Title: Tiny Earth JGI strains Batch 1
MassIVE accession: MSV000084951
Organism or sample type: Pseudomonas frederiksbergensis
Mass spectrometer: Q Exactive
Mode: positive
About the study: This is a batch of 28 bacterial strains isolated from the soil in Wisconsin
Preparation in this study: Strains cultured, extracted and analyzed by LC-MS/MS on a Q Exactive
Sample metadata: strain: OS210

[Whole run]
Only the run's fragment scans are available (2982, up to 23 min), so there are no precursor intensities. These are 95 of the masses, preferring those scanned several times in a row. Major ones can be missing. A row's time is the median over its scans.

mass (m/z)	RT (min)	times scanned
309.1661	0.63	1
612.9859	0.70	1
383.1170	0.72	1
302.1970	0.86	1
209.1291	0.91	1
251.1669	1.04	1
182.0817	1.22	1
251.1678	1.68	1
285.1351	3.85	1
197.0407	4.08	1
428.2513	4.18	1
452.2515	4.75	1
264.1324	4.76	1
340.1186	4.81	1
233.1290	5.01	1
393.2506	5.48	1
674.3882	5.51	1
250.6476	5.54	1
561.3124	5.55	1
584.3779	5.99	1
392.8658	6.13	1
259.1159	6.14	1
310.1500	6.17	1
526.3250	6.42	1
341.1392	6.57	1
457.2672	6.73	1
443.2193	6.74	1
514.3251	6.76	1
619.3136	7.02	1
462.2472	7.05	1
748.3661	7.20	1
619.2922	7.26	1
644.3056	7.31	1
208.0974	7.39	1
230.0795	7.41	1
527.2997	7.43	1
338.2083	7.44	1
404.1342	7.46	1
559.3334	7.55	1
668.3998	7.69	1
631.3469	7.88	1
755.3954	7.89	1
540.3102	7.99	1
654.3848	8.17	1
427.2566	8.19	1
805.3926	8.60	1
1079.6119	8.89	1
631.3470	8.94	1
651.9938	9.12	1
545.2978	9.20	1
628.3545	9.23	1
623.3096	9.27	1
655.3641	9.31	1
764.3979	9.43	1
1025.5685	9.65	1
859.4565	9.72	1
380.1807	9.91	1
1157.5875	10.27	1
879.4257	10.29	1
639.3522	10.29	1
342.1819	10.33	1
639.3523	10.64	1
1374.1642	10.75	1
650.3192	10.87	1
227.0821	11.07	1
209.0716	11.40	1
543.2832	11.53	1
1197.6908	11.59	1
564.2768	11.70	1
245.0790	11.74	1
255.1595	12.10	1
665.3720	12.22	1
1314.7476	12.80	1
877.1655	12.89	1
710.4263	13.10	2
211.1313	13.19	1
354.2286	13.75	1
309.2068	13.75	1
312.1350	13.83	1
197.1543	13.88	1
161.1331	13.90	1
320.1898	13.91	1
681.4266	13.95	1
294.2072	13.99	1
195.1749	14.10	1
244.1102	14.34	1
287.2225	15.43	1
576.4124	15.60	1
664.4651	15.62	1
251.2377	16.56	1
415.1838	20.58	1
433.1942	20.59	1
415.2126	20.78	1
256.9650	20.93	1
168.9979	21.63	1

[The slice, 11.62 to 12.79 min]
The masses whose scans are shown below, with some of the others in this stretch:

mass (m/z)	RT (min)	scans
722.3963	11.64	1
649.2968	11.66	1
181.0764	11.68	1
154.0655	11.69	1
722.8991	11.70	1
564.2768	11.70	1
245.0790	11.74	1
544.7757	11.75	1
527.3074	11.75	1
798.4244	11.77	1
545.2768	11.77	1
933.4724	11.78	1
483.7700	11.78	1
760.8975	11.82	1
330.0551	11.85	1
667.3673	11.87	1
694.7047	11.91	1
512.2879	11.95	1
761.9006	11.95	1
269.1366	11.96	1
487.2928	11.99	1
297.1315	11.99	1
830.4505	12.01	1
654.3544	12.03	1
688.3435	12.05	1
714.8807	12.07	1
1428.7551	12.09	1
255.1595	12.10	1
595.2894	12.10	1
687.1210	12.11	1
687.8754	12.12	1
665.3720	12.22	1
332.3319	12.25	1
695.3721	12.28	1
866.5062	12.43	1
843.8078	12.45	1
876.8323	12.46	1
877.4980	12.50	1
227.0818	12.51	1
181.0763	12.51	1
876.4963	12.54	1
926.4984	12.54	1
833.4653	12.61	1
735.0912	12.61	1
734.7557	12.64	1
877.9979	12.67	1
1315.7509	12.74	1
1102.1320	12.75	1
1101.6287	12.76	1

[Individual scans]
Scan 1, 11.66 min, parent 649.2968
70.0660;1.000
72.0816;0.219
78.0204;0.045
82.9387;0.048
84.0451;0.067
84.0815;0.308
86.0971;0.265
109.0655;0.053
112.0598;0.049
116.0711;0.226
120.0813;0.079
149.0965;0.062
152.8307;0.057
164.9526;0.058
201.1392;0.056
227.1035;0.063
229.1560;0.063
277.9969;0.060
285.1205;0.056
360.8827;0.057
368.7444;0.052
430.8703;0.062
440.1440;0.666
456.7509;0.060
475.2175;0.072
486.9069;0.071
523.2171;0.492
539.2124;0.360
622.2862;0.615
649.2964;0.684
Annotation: Losses from the precursor: HCN to 622.2862. By mass alone: 120.0813 C8H10N+, 116.0711 C5H10NO2+, 86.0971 C5H12N+, 84.0815 C5H10N+, 84.0451 C4H6NO+.

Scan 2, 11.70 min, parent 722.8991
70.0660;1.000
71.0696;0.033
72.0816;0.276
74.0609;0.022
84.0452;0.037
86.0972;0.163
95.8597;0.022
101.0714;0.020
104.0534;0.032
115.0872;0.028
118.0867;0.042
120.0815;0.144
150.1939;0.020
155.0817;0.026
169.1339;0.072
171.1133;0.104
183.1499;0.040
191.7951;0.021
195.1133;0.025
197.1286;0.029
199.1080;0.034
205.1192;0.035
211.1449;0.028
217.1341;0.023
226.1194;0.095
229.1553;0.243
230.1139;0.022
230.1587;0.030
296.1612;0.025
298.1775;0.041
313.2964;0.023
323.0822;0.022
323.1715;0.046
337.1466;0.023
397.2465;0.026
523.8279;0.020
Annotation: By mass alone: 171.1133 C8H15N2O2+, 169.1339 C9H17N2O+, 120.0815 C8H10N+, 86.0972 C5H12N+.

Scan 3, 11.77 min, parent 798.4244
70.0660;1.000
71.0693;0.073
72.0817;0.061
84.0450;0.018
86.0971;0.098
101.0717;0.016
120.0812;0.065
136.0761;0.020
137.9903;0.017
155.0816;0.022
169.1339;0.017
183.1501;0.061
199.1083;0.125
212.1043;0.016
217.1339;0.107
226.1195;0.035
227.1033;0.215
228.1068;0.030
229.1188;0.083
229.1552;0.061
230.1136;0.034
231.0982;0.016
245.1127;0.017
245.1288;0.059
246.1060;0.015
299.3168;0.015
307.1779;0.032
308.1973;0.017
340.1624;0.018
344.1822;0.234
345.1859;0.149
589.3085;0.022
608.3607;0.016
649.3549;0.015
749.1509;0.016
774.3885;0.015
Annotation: By mass alone: 120.0812 C8H10N+, 86.0971 C5H12N+.

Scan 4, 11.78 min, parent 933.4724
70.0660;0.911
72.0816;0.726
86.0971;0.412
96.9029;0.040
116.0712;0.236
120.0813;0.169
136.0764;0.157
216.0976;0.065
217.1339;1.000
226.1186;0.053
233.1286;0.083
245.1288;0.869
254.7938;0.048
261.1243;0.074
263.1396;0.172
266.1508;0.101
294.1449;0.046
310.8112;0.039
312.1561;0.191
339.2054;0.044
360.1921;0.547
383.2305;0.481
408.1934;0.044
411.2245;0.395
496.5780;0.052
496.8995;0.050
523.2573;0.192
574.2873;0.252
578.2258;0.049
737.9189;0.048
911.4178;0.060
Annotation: By mass alone: 136.0764 C8H10NO+, 120.0813 C8H10N+, 116.0712 C5H10NO2+, 86.0971 C5H12N+.

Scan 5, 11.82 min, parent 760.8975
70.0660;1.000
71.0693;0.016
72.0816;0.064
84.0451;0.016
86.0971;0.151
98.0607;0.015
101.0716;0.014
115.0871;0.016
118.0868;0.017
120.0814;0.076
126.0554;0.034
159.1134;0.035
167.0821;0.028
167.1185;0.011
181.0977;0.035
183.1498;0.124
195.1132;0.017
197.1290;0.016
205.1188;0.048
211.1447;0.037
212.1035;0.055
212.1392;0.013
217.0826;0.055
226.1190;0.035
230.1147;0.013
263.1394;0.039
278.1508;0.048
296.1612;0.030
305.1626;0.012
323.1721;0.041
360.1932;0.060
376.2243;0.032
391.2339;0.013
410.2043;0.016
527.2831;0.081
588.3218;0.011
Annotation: By mass alone: 120.0814 C8H10N+, 86.0971 C5H12N+.

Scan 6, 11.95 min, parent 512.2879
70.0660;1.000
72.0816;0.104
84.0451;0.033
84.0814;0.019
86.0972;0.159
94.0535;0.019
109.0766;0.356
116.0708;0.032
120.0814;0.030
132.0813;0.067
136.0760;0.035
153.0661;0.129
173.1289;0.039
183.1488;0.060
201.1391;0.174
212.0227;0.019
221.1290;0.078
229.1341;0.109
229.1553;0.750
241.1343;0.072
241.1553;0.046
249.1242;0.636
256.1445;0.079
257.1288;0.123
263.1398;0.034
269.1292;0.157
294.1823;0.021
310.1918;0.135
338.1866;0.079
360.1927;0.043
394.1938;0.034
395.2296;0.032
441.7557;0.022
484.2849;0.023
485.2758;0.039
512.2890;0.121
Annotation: Likely formula C27H37N5O5 ([M+H]+, ion C27H38N5O5+).

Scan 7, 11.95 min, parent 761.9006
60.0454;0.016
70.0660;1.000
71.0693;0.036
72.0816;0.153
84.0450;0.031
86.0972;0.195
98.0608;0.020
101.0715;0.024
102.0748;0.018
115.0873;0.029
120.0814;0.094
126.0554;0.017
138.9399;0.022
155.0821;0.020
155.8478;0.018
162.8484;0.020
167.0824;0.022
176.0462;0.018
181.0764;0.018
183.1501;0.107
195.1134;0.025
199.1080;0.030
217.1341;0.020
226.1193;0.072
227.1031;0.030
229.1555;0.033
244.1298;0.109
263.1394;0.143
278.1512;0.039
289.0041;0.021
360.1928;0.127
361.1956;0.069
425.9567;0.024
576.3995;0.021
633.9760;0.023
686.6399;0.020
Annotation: By mass alone: 120.0814 C8H10N+, 86.0972 C5H12N+.

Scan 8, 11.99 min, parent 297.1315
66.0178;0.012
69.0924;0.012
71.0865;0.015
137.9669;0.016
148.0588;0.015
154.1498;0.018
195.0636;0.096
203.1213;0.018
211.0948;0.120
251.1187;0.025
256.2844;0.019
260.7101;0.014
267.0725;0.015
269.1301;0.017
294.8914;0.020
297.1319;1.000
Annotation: Best ion formula, uncertain: C13H22NaO6+. Another ion of the same compound would help confirm this.

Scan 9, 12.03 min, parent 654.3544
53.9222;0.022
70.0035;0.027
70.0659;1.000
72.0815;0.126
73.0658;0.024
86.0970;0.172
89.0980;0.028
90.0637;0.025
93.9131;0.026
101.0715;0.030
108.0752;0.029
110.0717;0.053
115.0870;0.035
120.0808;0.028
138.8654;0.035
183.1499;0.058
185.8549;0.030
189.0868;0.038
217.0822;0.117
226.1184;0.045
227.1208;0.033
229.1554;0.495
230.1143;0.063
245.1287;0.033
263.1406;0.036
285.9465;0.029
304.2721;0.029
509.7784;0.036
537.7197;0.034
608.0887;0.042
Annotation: By mass alone: 110.0717 C5H8N3+, 86.0970 C5H12N+.

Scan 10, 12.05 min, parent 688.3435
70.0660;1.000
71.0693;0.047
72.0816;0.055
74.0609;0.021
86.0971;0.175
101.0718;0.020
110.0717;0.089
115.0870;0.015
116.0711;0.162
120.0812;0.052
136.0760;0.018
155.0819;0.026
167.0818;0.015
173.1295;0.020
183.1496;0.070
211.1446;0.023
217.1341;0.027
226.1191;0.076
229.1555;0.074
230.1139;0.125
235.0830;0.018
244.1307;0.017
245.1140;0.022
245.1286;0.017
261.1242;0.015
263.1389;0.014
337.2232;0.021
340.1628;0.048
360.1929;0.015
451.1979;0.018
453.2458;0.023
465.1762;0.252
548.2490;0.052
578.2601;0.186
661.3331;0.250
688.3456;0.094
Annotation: Losses from the precursor: HCN to 661.3331. Best ion formula, uncertain: C34H47N7NaO7+. Another ion of the same compound would help confirm this.

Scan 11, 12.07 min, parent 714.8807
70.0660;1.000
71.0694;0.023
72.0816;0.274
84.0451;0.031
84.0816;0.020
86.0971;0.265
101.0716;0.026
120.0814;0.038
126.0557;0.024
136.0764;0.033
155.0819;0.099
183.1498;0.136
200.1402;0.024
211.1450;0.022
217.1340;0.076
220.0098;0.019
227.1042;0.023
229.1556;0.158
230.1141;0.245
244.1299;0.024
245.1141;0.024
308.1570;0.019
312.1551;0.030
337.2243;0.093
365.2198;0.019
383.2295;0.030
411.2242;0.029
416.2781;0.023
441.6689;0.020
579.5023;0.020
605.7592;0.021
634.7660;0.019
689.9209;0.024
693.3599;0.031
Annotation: By mass alone: 155.0819 C7H11N2O2+, 86.0971 C5H12N+.

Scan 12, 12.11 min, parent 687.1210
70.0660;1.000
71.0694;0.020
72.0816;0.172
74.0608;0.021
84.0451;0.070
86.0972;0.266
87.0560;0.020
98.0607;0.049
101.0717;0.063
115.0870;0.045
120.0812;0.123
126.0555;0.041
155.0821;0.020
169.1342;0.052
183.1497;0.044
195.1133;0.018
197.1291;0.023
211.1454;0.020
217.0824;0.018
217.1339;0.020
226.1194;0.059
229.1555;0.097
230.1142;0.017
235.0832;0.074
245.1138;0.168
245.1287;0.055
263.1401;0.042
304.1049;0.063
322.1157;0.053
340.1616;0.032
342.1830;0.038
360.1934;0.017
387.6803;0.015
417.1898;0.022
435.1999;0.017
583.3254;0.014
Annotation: By mass alone: 169.1342 C9H17N2O+, 120.0812 C8H10N+, 101.0717 C4H9N2O+, 86.0972 C5H12N+, 84.0451 C4H6NO+.

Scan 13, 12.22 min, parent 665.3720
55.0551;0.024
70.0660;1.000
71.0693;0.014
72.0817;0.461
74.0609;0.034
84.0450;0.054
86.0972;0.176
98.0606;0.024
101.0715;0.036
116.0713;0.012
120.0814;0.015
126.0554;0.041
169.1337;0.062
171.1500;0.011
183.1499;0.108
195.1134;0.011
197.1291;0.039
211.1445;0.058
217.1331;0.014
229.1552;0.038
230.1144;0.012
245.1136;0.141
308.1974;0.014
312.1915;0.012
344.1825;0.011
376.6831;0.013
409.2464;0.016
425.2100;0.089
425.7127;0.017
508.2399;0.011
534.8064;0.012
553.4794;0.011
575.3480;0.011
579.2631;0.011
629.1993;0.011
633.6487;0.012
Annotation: By mass alone: 169.1337 C9H17N2O+, 86.0972 C5H12N+, 84.0450 C4H6NO+.

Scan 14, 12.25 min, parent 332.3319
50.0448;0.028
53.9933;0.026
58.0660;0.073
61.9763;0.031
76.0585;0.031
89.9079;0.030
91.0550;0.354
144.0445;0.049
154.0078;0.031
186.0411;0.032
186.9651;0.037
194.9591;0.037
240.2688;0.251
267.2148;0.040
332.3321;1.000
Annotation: Ion formula C23H42N+; adduct and structure open. Class: Benzene and substituted derivatives. This scan alone may not settle the call.

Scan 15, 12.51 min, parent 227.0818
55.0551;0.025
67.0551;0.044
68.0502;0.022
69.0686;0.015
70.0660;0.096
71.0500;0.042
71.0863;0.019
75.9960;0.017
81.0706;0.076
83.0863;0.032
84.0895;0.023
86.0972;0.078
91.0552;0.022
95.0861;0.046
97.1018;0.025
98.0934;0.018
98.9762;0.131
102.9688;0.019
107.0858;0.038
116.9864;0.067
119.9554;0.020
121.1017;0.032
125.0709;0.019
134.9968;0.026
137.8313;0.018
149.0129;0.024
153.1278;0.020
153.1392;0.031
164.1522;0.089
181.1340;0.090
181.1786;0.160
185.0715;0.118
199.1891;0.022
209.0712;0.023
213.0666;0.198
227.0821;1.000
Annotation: Losses from the precursor: H2O to 209.0712, C2H2O to 185.0715. Ion formula C13H11N2O2+; adduct and structure open. This scan alone may not settle the call.

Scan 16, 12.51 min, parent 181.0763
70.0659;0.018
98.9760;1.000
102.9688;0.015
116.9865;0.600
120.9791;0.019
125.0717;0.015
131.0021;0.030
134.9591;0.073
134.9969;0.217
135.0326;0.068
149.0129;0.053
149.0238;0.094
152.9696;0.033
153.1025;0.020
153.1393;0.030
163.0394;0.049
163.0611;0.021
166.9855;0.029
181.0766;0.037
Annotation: Best ion formula, uncertain: C12H9N2+. Another ion of the same compound would help confirm this. Much of the strong signal is not assigned to this ion.

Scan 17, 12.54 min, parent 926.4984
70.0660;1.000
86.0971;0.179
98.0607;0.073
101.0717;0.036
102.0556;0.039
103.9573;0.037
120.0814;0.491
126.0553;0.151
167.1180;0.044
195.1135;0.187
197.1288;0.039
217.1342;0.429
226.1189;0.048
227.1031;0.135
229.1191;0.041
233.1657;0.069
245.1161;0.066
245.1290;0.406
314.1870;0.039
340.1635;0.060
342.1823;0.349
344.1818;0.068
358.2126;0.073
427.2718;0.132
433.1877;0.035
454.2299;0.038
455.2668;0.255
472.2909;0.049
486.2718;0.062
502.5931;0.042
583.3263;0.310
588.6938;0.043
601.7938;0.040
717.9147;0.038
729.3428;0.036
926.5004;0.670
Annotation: Likely formula C45H67N9O12 ([M+H]+, ion C45H68N9O12+).

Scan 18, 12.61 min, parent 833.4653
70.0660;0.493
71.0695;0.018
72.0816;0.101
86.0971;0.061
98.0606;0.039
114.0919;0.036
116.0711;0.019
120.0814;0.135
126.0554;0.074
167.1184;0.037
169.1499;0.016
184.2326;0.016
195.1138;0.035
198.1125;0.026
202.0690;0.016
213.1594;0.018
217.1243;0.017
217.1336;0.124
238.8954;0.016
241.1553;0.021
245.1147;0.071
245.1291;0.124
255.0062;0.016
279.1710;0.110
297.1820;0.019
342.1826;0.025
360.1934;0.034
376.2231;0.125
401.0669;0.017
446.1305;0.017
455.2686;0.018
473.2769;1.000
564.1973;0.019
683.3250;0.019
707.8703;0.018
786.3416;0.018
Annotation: By mass alone: 126.0554 C6H8NO2+, 120.0814 C8H10N+, 86.0971 C5H12N+.

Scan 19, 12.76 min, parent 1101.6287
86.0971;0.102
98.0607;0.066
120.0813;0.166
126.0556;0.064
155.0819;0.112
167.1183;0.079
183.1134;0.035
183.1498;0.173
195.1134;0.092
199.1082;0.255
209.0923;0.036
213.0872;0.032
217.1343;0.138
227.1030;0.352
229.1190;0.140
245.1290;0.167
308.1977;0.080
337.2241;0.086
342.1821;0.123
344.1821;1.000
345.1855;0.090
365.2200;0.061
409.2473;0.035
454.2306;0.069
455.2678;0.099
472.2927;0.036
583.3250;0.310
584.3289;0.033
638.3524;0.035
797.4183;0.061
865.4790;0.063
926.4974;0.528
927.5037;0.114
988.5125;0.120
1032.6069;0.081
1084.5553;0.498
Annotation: By mass alone: 167.1183 C9H15N2O+, 155.0819 C7H11N2O2+, 120.0813 C8H10N+, 98.0607 C5H8NO+, 86.0971 C5H12N+.

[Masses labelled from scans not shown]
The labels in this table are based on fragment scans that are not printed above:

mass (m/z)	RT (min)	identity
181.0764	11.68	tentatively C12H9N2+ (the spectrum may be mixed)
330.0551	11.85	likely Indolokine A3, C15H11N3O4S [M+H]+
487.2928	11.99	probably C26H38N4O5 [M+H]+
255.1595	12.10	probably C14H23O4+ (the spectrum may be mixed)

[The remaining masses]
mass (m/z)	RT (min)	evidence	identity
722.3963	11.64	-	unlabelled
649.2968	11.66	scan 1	unlabelled
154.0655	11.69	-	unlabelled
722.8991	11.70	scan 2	unlabelled
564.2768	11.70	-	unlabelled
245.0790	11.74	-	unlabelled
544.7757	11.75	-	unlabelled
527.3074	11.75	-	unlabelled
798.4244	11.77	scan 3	unlabelled
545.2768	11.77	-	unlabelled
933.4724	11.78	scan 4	unlabelled
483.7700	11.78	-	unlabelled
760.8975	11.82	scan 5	unlabelled
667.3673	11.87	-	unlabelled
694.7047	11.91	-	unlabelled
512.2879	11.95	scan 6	probably C27H37N5O5 [M+H]+
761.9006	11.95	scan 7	unlabelled
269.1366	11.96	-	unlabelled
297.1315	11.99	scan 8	tentatively C13H22NaO6+
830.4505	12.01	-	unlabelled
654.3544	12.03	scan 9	unlabelled
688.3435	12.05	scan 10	tentatively C34H47N7NaO7+
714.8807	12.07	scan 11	unlabelled
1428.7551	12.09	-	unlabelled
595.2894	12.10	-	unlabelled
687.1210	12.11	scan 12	unlabelled
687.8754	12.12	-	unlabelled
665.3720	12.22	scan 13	unlabelled
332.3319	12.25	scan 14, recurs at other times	probably C23H42N+ (perhaps background, or a peak's tail)
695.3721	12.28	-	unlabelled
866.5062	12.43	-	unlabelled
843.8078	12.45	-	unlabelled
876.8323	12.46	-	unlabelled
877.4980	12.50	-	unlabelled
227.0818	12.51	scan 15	probably C13H11N2O2+
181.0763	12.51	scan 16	tentatively C12H9N2+ (the spectrum may be mixed)
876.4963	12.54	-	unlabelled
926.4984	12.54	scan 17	probably C45H67N9O12 [M+H]+
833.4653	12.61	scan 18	unlabelled
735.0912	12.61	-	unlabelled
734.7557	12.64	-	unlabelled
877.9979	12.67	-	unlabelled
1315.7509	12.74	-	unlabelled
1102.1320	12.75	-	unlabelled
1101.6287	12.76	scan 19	unlabelled